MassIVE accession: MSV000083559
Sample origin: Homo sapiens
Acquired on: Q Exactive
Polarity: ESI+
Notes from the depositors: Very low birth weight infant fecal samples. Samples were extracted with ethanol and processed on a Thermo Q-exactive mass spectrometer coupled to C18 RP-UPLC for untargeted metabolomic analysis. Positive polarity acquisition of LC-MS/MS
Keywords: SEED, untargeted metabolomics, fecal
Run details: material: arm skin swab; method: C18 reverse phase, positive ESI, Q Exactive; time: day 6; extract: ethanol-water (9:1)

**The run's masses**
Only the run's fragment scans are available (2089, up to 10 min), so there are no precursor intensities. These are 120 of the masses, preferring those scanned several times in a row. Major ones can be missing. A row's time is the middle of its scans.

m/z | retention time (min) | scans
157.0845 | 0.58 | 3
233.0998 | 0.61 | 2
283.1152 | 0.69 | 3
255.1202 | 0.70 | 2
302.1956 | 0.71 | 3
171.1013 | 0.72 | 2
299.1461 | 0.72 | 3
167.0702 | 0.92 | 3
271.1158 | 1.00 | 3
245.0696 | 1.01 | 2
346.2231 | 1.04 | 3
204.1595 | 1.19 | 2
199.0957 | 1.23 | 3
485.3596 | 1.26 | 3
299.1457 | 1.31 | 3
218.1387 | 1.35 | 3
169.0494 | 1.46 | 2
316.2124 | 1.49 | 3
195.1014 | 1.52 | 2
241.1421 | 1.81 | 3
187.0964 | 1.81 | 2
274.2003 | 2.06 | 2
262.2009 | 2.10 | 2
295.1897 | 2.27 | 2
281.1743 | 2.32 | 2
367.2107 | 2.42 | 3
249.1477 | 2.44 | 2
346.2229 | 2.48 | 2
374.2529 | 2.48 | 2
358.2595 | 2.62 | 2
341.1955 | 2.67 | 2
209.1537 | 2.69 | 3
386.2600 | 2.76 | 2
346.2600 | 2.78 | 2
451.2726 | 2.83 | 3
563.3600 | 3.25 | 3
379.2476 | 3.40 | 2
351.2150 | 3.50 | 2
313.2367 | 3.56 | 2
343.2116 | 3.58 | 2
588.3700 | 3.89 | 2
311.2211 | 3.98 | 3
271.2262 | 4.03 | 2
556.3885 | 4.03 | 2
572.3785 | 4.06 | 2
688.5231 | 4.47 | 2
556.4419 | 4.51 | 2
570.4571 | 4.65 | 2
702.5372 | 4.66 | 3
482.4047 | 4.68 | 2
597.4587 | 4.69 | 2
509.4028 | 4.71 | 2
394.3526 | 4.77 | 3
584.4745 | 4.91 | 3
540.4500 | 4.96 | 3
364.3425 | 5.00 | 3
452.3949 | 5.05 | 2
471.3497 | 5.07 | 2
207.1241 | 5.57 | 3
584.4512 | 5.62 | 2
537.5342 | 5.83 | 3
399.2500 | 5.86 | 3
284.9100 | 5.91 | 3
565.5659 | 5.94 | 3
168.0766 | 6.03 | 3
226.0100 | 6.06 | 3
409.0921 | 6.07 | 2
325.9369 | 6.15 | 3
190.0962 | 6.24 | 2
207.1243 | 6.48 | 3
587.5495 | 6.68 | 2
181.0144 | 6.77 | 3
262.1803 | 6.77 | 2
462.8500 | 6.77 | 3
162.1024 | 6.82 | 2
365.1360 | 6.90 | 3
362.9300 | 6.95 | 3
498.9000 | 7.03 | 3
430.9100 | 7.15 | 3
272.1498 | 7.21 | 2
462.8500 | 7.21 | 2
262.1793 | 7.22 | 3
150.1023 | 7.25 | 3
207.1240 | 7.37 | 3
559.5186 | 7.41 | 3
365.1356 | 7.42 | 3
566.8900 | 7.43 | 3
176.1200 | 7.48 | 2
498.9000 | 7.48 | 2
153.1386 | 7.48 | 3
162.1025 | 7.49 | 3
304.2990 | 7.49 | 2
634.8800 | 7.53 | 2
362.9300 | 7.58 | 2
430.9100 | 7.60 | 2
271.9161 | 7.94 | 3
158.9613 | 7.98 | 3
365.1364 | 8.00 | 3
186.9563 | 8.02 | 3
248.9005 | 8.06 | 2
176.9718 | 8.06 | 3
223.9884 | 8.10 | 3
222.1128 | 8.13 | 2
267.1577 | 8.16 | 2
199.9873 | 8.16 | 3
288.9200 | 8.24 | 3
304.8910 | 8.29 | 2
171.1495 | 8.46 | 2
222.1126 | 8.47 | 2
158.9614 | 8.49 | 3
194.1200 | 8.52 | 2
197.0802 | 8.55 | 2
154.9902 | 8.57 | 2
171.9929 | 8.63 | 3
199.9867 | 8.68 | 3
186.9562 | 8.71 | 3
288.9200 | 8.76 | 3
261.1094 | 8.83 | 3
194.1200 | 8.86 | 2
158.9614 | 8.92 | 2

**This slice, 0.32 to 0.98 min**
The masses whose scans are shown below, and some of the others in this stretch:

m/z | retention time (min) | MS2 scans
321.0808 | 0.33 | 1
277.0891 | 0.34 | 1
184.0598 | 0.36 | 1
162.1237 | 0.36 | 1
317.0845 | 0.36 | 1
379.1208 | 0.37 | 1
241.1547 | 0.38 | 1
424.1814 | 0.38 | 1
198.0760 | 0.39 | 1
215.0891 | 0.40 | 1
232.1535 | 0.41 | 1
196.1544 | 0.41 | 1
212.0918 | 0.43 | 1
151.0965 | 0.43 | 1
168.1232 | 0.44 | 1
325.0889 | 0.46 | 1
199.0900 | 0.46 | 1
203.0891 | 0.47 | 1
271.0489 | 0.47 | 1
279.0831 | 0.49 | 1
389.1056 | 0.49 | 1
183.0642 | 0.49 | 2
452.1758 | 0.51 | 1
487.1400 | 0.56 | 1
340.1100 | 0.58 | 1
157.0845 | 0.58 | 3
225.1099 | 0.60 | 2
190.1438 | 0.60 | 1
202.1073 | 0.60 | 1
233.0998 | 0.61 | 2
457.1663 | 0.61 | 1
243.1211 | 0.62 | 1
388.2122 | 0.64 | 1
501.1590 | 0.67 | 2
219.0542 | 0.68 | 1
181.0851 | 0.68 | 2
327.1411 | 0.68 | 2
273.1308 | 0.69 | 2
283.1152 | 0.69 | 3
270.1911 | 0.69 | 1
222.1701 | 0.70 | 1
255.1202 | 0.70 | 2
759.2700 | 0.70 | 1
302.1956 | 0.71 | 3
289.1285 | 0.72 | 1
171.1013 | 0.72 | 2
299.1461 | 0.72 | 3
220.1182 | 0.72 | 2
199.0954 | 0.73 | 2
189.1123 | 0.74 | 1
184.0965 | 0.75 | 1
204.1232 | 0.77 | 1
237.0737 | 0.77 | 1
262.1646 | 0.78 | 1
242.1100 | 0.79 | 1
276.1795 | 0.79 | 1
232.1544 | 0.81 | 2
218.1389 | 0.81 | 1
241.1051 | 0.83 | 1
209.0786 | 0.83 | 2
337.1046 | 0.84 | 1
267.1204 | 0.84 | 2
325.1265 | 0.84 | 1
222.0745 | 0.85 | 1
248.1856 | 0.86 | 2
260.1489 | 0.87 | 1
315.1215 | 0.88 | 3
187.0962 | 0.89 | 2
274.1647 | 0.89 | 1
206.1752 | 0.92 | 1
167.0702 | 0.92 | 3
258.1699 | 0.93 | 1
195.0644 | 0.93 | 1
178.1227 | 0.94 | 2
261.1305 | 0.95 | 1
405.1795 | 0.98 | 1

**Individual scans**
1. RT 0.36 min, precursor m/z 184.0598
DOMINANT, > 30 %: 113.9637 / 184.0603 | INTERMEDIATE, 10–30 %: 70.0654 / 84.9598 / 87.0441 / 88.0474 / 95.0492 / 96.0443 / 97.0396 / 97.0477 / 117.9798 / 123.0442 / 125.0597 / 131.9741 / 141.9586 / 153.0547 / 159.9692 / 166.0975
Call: Best ion formula, uncertain: C8H10NO4+.

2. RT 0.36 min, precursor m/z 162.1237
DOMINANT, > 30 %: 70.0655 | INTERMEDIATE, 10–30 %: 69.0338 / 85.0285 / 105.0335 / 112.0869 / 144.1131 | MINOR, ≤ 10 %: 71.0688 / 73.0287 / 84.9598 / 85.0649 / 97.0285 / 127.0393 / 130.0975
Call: C6H16N3O2+; most likely C6H15N3O2 as [M+H]+. No structure assigned.
Assigned peaks:
  m/z 69.0338 C4H5O+
  m/z 70.0655 C4H8N+ (C2H8N2O2 lost)
  m/z 73.0287 C3H5O2+ (C3H11N3 lost)
  m/z 85.0285 C4H5O2+
  m/z 85.0649 C5H9O+ (CH7N3O lost)
  m/z 112.0869 C5H10N3+
  m/z 130.0975 C5H12N3O+ (CH4O lost)
  m/z 144.1131 C6H14N3O+ (H2O lost)

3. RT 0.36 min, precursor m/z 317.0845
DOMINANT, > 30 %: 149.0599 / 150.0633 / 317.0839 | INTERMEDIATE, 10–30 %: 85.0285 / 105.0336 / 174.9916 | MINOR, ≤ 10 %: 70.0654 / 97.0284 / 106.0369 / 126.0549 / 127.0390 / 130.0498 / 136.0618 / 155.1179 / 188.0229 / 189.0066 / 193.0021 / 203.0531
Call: Small ions: 130.0498 C5H8NO3+, 85.0285 C4H5O2+, 70.0654 C4H8N+. Formula: undetermined. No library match.

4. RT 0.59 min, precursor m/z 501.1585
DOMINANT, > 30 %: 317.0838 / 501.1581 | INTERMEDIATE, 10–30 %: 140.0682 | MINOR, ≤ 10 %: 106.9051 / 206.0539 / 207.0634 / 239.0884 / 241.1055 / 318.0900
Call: C20H30NaO13+; most likely C20H30O13 as [M+Na]+. No structure assigned. Class: Organooxygen compounds.
Assigned peaks:
  m/z 206.0539 C9H11NaO4+•
  m/z 207.0634 C9H12NaO4+
  m/z 239.0884 C10H16NaO5+
  m/z 317.0838 C11H18NaO9+
  m/z 501.1581 C20H30NaO13+ (precursor)

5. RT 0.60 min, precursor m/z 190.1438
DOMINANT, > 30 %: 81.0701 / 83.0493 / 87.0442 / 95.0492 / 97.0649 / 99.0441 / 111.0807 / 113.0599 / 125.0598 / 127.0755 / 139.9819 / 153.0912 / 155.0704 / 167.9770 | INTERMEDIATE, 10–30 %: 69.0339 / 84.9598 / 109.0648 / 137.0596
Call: C9H20NO3+; most likely C9H16O3 as [M+NH4]+. No structure assigned.
Assigned peaks:
  m/z 69.0339 C4H5O+
  m/z 81.0701 C6H9+
  m/z 83.0493 C5H7O+
  m/z 87.0442 C4H7O2+
  m/z 95.0492 C6H7O+
  m/z 97.0649 C6H9O+
  m/z 99.0441 C5H7O2+
  m/z 109.0648 C7H9O+
  m/z 111.0807 C7H11O+
  m/z 113.0599 C6H9O2+
  m/z 127.0755 C7H11O2+

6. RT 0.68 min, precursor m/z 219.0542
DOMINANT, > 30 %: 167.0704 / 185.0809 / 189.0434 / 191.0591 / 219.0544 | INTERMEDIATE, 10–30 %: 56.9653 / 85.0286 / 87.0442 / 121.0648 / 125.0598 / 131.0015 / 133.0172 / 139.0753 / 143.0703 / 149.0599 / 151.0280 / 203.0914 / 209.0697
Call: Reads as calcium adduct ion (CaC7H15O5+). This scan alone may not settle the call.

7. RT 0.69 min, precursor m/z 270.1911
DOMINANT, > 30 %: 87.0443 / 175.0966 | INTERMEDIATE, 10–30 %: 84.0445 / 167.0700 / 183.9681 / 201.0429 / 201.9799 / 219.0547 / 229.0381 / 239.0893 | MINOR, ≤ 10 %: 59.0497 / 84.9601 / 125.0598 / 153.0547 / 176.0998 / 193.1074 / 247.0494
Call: Best ion formula, uncertain: C11H28NO6+. This ion alone may not settle the call.
Assigned peaks:
  m/z 59.0497 C3H7O+
  m/z 87.0443 C4H7O2+
  m/z 125.0598 C7H9O2+
  m/z 175.0966 C8H15O4+
  m/z 193.1074 C8H17O5+

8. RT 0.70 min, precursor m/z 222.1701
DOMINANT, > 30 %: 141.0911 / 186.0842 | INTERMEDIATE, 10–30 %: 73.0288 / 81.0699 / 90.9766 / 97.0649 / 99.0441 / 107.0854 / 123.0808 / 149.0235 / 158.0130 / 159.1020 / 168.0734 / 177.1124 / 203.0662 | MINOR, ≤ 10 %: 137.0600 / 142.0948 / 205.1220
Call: C10H24NO4+; most likely C10H20O4 as [M+NH4]+. No structure assigned.
Assigned peaks:
  m/z 73.0288 C3H5O2+
  m/z 81.0699 C6H9+
  m/z 97.0649 C6H9O+
  m/z 99.0441 C5H7O2+
  m/z 107.0854 C8H11+
  m/z 141.0911 C8H13O2+
  m/z 159.1020 C8H15O3+
  m/z 177.1124 C8H17O4+ (C2H7N lost)

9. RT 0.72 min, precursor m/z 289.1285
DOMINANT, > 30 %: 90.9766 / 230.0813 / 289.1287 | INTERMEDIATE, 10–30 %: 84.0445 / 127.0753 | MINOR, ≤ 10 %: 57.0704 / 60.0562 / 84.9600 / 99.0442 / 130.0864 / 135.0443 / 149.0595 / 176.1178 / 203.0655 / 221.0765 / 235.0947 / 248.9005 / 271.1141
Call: C14H17N4O3+; most likely C14H16N4O3 as [M+H]+. No structure assigned. This scan alone may not settle the call.
Chance of each structure for C14H16N4O3 [M+H]+:
  Piromidic acid, CCn1cc(C(=O)O)c(=O)c2cnc(N3CCCC3)nc21 (25%)
  something else (75%)
Assigned peaks:
  m/z 57.0704 C4H9+
  m/z 84.0445 C4H6NO+
  m/z 99.0442 C5H7O2+
  m/z 127.0753 C7H11O2+
  m/z 130.0864 C6H12NO2+
  m/z 135.0443 C8H7O2+
  m/z 149.0595 C9H9O2+
  m/z 176.1178 C10H14N3+
  m/z 230.0813 C13H12NO3+ (CH5N3 lost)
  m/z 235.0947 C11H13N3O3+•
  m/z 289.1287 C14H17N4O3+ (precursor)

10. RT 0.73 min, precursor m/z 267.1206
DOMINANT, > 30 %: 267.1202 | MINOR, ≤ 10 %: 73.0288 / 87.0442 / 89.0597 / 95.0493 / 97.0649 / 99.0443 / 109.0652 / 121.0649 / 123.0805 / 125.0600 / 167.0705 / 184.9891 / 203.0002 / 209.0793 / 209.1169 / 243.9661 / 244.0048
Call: C12H20NaO5+; most likely C12H20O5 as [M+Na]+. No structure assigned. This scan alone may not settle the call.
Assigned peaks:
  m/z 73.0288 C3H5O2+
  m/z 87.0442 C4H7O2+
  m/z 89.0597 C4H9O2+
  m/z 95.0493 C6H7O+
  m/z 97.0649 C6H9O+
  m/z 99.0443 C5H7O2+
  m/z 109.0652 C7H9O+
  m/z 121.0649 C8H9O+
  m/z 125.0600 C7H9O2+
  m/z 167.0705 C9H11O3+
  m/z 209.1169 C12H17O3+
  m/z 267.1202 C12H20NaO5+ (precursor)

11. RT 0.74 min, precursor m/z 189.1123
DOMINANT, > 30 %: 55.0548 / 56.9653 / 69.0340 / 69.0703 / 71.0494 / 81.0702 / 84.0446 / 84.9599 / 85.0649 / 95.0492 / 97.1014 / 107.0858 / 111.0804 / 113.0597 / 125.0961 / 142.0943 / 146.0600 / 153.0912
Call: C9H17O4+; most likely C9H16O4 as [M+H]+. No structure assigned.
Assigned peaks:
  m/z 55.0548 C4H7+
  m/z 69.0340 C4H5O+
  m/z 69.0703 C5H9+
  m/z 71.0494 C4H7O+
  m/z 81.0702 C6H9+
  m/z 85.0649 C5H9O+
  m/z 95.0492 C6H7O+
  m/z 97.1014 C7H13+ (C2H4O4 lost)
  m/z 107.0858 C8H11+
  m/z 111.0804 C7H11O+ (C2H6O3 lost)
  m/z 113.0597 C6H9O2+ (C3H8O2 lost)
  m/z 153.0912 C9H13O2+ (2 H2O lost)

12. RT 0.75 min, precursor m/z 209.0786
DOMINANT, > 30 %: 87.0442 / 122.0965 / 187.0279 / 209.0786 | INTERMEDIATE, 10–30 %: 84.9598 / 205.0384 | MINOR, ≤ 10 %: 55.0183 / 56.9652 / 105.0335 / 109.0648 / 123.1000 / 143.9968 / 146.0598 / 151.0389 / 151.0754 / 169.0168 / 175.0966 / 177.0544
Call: Best ion formula, uncertain: C9H14NaO4+. This ion alone may not settle the call.

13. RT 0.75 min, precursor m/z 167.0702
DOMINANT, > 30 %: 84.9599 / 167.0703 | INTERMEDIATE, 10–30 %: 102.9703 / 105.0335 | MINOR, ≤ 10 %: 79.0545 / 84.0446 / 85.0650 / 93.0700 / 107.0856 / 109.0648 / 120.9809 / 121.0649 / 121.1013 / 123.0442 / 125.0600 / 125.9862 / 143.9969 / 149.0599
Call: Composition C9H11O3+; not identified further. Much of the strong signal is not assigned to this ion.

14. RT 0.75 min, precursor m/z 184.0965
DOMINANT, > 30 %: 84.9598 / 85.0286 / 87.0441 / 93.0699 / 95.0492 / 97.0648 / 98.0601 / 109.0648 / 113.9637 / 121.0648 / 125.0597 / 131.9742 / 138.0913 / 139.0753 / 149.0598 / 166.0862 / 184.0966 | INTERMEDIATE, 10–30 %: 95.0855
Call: Composition C9H14NO3+; not identified further.
Assigned peaks:
  m/z 85.0286 C4H5O2+ (C5H9NO lost)
  m/z 87.0441 C4H7O2+ (C5H7NO lost)
  m/z 93.0699 C7H9+ (C2H5NO3 lost)
  m/z 95.0492 C6H7O+ (C3H7NO2 lost)
  m/z 95.0855 C7H11+ (C2H3NO3 lost)
  m/z 97.0648 C6H9O+ (C3H5NO2 lost)
  m/z 98.0601 C5H8NO+ (C4H6O2 lost)
  m/z 109.0648 C7H9O+ (C2H5NO2 lost)
  m/z 121.0648 C8H9O+ (CH5NO2 lost)
  m/z 125.0597 C7H9O2+ (C2H5NO lost)
  m/z 138.0913 C8H12NO+ (CH2O2 lost)
  m/z 139.0753 C8H11O2+ (CH3NO lost)
  m/z 149.0598 C9H9O2+ (H2O + NH3 lost)
  m/z 166.0862 C9H12NO2+ (H2O lost)
  m/z 184.0966 C9H14NO3+ (precursor)

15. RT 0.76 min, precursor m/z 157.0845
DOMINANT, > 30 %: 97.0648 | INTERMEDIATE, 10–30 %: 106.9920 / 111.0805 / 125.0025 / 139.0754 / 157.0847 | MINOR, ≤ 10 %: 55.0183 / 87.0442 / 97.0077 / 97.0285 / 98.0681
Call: Best ion formula, uncertain: C8H13O3+. This scan alone may not settle the call.
Chance of each structure for C8H12O3 [M+H]+:
  6-(2-oxopropyl)oxan-2-one, CC(=O)CC1CCCC(=O)O1 (8%)
  5-butanoyloxolan-2-one, CCCC(=O)C1CCC(=O)O1 (4%)
  something else (88%)
Assigned peaks:
  m/z 55.0183 C3H3O+
  m/z 87.0442 C4H7O2+ (C4H6O lost)
  m/z 97.0285 C5H5O2+ (C3H8O lost)
  m/z 97.0648 C6H9O+ (C2H4O2 lost)
  m/z 111.0805 C7H11O+ (CH2O2 lost)
  m/z 139.0754 C8H11O2+ (H2O lost)
  m/z 157.0847 C8H13O3+ (precursor)

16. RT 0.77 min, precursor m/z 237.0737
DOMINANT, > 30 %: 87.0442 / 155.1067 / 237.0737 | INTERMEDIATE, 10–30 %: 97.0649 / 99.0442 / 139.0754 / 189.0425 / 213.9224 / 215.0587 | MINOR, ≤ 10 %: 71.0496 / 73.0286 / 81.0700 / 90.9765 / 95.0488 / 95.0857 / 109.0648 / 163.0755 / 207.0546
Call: C10H14NaO5+; most likely C10H14O5 as [M+Na]+. No structure assigned. This scan alone may not settle the call.
Assigned peaks:
  m/z 71.0496 C4H7O+
  m/z 73.0286 C3H5O2+
  m/z 81.0700 C6H9+
  m/z 87.0442 C4H7O2+
  m/z 95.0488 C6H7O+
  m/z 95.0857 C7H11+
  m/z 97.0649 C6H9O+
  m/z 99.0442 C5H7O2+
  m/z 109.0648 C7H9O+
  m/z 139.0754 C8H11O2+ (C2H3NaO3 lost)
  m/z 163.0755 C10H11O2+
  m/z 237.0737 C10H14NaO5+ (precursor)

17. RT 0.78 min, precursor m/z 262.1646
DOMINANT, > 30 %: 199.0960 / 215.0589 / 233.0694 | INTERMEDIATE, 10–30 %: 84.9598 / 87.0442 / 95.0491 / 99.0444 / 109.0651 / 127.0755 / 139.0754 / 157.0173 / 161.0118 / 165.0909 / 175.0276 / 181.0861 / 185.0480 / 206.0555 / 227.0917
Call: Comes out with scan 10, and the two masses fit one molecule, C12H20O5, as [M+Na]+ there and [M+NH4]+ here. So this ion is probably C12H24NO5+.

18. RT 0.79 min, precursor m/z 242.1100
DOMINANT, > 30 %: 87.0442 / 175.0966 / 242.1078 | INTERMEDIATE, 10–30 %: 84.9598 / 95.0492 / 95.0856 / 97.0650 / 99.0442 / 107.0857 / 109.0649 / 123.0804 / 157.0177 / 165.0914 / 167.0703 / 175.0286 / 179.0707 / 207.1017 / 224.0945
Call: Small ions: 87.0442 C4H7O2+. Formula: undetermined. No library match.

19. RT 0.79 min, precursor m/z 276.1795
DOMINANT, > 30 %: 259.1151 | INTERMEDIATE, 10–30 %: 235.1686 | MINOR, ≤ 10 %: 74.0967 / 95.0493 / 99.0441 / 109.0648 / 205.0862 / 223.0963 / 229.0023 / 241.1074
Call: Best ion formula, uncertain: C13H26NO5+. This ion alone may not settle the call. Much of the strong signal is not assigned to this ion.

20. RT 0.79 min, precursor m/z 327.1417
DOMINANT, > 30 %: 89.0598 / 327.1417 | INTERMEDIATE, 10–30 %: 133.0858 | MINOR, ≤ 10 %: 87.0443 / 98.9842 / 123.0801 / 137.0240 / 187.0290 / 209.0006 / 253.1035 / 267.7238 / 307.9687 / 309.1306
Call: Best ion formula, uncertain: C14H24NaO7+. This spectrum alone may not be enough to confirm it.
Assigned peaks:
  m/z 87.0443 C4H7O2+
  m/z 89.0598 C4H9O2+
  m/z 133.0858 C6H13O3+
  m/z 137.0240 C7H5O3+
  m/z 253.1035 C11H18NaO5+ (C3H6O2 lost)
  m/z 309.1306 C14H22NaO6+ (H2O lost)
  m/z 327.1417 C14H24NaO7+ (precursor)

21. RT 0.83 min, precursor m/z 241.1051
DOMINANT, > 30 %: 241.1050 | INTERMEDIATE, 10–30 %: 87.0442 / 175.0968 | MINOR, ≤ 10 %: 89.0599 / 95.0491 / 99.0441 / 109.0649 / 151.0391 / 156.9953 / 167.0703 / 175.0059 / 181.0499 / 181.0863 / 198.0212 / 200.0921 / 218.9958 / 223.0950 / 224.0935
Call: C10H18NaO5+; most likely C10H18O5 as [M+Na]+. No structure assigned. This scan alone may not settle the call.
Assigned peaks:
  m/z 87.0442 C4H7O2+
  m/z 89.0599 C4H9O2+
  m/z 95.0491 C6H7O+
  m/z 99.0441 C5H7O2+
  m/z 109.0649 C7H9O+
  m/z 167.0703 C9H11O3+
  m/z 175.0968 C8H15O4+ (C2H3NaO lost)
  m/z 181.0863 C10H13O3+
  m/z 223.0950 C10H16NaO4+ (H2O lost)
  m/z 241.1050 C10H18NaO5+ (precursor)

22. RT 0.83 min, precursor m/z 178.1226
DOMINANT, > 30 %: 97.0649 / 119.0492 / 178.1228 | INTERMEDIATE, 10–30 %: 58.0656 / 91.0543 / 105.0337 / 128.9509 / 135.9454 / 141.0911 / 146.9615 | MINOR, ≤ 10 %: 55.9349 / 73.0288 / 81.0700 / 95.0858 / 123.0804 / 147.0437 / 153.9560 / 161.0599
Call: [M]+ of C11H16NO; best candidate, uncertain: trimethyl(phenacyl)azanium, C[N+](C)(C)CC(=O)c1ccccc1.
Chance of each structure for C11H16NO [M]+:
  trimethyl(phenacyl)azanium, C[N+](C)(C)CC(=O)c1ccccc1 (65%)
  something else (35%)
Assigned peaks:
  m/z 58.0656 C3H8N+
  m/z 81.0700 C6H9+ (C5H7NO lost)
  m/z 91.0543 C7H7+ (C4H9NO lost)
  m/z 95.0858 C7H11+ (C4H5NO lost)
  m/z 97.0649 C6H9O+ (C5H7N lost)
  m/z 105.0337 C7H5O+ (C4H11N lost)
  m/z 119.0492 C8H7O+ (C3H9N lost)
  m/z 178.1228 C11H16NO+ (precursor)

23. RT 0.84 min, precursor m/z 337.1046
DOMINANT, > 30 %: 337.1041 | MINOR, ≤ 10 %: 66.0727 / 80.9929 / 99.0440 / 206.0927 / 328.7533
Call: Best ion formula, uncertain: C18H18NaO5+. This scan alone may not settle the call.
Assigned peaks:
  m/z 99.0440 C5H7O2+
  m/z 337.1041 C18H18NaO5+ (precursor)

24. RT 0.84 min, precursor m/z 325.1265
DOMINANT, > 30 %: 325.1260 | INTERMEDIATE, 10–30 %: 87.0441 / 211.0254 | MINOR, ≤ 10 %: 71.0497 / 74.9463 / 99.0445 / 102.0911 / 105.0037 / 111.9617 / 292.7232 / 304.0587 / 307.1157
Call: Best ion formula, uncertain: C14H22NaO7+. This scan alone may not settle the call.

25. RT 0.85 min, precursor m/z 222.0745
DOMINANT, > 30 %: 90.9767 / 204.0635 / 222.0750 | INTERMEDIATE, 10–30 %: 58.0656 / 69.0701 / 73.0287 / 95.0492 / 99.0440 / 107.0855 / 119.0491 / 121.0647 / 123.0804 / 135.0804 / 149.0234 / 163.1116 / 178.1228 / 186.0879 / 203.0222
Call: Best ion formula, uncertain: C11H12NO4+. This scan alone may not settle the call.

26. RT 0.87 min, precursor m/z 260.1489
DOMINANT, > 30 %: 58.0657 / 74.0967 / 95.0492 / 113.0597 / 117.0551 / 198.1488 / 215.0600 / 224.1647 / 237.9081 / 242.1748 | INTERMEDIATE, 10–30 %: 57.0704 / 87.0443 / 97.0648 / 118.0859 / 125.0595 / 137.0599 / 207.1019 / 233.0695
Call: Best ion formula, uncertain: C12H22NO5+.
Assigned peaks:
  m/z 57.0704 C4H9+
  m/z 87.0443 C4H7O2+
  m/z 95.0492 C6H7O+
  m/z 97.0648 C6H9O+
  m/z 113.0597 C6H9O2+
  m/z 117.0551 C5H9O3+
  m/z 125.0595 C7H9O2+
  m/z 137.0599 C8H9O2+
  m/z 198.1488 C11H20NO2+ (CH2O3 lost)
  m/z 207.1019 C12H15O3+ (2 H2O + NH3 lost)

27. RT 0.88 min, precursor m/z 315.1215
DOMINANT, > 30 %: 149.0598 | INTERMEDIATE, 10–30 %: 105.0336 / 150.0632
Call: [M+H]+ of C18H18O5, probably Diethylene glycol dibenzoate, O=C(OCCOCCOC(=O)c1ccccc1)c1ccccc1.
Chance of each structure for C18H18O5 [M+H]+:
  Diethylene glycol dibenzoate, O=C(OCCOCCOC(=O)c1ccccc1)c1ccccc1 (84%)
  something else (16%)
Assigned peaks:
  m/z 105.0336 C7H5O+ benzoyl
  m/z 149.0598 C9H9O2+

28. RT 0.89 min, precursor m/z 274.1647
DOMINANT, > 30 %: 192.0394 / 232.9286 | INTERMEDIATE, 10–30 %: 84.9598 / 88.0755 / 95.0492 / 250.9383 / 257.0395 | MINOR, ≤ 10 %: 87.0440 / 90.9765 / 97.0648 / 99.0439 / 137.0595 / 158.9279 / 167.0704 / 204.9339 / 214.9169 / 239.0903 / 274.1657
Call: Small ions: 88.0755 C4H10NO+, 87.0440 C4H7O2+. Formula: undetermined. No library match.

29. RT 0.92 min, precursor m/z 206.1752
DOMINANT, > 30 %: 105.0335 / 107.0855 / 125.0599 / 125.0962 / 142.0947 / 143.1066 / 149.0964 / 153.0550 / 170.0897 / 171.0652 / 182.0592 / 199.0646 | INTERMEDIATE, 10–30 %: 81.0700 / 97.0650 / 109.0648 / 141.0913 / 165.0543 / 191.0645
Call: C10H24NO3+; most likely C10H20O3 as [M+NH4]+. No structure assigned. Much of the strong signal is not assigned to this ion.

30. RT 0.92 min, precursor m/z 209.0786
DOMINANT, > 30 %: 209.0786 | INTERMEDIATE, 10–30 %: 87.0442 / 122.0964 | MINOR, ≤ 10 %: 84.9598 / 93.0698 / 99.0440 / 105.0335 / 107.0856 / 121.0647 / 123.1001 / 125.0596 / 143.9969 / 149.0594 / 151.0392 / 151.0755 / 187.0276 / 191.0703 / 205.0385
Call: Composition C9H14NaO4+; not identified further. This ion alone may not settle the call.

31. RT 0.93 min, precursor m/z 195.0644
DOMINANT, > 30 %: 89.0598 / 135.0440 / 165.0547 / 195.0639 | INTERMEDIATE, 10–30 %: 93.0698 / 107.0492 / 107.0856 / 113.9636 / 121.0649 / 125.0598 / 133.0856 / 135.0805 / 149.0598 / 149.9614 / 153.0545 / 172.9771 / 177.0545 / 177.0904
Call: Composition C10H11O4+; not identified further.
Assigned peaks:
  m/z 93.0698 C7H9+
  m/z 107.0492 C7H7O+ (C3H4O3 lost)
  m/z 107.0856 C8H11+ (C2O4 lost)
  m/z 121.0649 C8H9O+ (C2H2O3 lost)
  m/z 125.0598 C7H9O2+ (C3H2O2 lost)
  m/z 135.0440 C8H7O2+ (C2H4O2 lost)
  m/z 149.0598 C9H9O2+ (CH2O2 lost)
  m/z 153.0545 C8H9O3+ (C2H2O lost)
  m/z 165.0547 C9H9O3+ (CH2O lost)
  m/z 177.0545 C10H9O3+ (H2O lost)
  m/z 195.0639 C10H11O4+ (precursor)

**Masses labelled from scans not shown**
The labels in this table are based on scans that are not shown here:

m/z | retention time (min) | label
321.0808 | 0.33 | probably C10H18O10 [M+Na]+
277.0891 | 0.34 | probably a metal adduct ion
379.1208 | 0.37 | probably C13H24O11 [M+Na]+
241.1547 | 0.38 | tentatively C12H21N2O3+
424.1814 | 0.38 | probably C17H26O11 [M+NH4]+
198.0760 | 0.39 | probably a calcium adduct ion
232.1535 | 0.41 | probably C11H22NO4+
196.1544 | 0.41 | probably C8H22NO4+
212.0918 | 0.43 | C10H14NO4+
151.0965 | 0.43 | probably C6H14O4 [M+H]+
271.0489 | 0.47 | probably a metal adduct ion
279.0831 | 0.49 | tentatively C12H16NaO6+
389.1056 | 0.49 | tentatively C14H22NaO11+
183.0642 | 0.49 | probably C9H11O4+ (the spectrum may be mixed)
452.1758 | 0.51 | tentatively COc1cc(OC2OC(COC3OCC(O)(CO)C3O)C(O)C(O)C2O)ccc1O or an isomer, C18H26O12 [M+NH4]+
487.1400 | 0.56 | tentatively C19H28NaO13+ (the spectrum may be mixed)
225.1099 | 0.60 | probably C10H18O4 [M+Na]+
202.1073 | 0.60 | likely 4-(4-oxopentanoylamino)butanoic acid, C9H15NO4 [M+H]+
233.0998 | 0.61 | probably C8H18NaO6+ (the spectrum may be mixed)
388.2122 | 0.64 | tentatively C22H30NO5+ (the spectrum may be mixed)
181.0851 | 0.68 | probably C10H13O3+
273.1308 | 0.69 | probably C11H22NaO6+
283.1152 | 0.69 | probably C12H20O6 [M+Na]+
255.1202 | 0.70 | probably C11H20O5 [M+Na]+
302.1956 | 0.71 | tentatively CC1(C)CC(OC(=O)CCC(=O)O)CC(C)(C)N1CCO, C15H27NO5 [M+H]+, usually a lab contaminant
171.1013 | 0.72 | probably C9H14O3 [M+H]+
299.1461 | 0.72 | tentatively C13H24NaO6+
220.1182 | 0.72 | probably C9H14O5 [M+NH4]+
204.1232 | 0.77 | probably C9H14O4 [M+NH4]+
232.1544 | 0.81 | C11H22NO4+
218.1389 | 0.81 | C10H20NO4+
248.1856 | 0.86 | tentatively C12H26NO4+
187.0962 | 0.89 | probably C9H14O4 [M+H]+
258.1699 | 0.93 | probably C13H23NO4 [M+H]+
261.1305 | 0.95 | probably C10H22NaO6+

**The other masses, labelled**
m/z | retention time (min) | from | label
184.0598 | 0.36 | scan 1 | tentatively C8H10NO4+
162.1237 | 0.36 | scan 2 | probably C6H15N3O2 [M+H]+
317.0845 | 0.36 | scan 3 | not assigned
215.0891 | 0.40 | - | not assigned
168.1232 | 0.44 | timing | probably [M+NH4]+ of the molecule that gives 151.0965 (C6H14O4)
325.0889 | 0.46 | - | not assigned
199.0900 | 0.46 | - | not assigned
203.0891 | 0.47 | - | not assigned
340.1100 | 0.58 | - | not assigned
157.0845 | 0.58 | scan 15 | tentatively C8H13O3+
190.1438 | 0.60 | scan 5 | probably C9H16O3 [M+NH4]+
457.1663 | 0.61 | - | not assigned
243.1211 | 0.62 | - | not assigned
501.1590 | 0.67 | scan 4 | probably C20H30O13 [M+Na]+
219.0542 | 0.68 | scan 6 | probably a calcium adduct ion
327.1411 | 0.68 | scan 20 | tentatively C14H24NaO7+
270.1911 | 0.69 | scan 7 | tentatively C11H28NO6+
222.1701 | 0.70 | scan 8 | probably C10H20O4 [M+NH4]+
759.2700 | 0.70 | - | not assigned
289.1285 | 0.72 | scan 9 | probably C14H16N4O3 [M+H]+
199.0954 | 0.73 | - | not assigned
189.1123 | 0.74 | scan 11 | probably C9H16O4 [M+H]+
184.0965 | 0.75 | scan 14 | C9H14NO3+
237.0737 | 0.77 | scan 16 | probably C10H14O5 [M+Na]+
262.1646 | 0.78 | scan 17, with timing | probably [M+NH4]+ of the molecule that gives 267.1204 (C12H20O5)
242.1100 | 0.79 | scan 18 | not assigned
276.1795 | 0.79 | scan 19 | tentatively C13H26NO5+ (the spectrum may be mixed)
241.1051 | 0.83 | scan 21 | probably C10H18O5 [M+Na]+
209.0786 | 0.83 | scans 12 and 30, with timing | probably [M+Na]+ of the molecule that gives 187.0962 (C9H14O4)
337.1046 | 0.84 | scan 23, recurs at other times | tentatively C18H18NaO5+ (perhaps background, or a peak's tail)
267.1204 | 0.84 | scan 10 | probably C12H20O5 [M+Na]+
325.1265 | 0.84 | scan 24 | tentatively C14H22NaO7+
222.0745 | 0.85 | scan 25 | tentatively C11H12NO4+
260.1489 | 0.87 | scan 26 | tentatively C12H22NO5+
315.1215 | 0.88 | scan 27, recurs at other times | likely Diethylene glycol dibenzoate, C18H18O5 [M+H]+, usually a lab contaminant (perhaps background, or a peak's tail)
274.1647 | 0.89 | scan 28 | not assigned
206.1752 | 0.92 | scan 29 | probably C10H20O3 [M+NH4]+ (the spectrum may be mixed)
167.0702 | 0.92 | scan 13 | probably C9H11O3+ (the spectrum may be mixed)
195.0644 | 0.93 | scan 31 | C10H11O4+
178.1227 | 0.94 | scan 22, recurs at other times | tentatively trimethyl(phenacyl)azanium, C11H16NO [M]+ (perhaps background, or a peak's tail)
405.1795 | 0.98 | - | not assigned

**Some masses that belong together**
- At 0.43 min, 2 masses probably come from one molecule, C6H14O4: 151.0965 [M+H]+ and 168.1232 [M+NH4]+.
- At 0.84 min, 2 masses probably come from one molecule, C12H20O5: 267.1204 [M+Na]+ and 262.1646 [M+NH4]+.
- At 0.89 min, 2 masses probably come from one molecule, C9H14O4: 187.0962 [M+H]+ and 209.0786 [M+Na]+.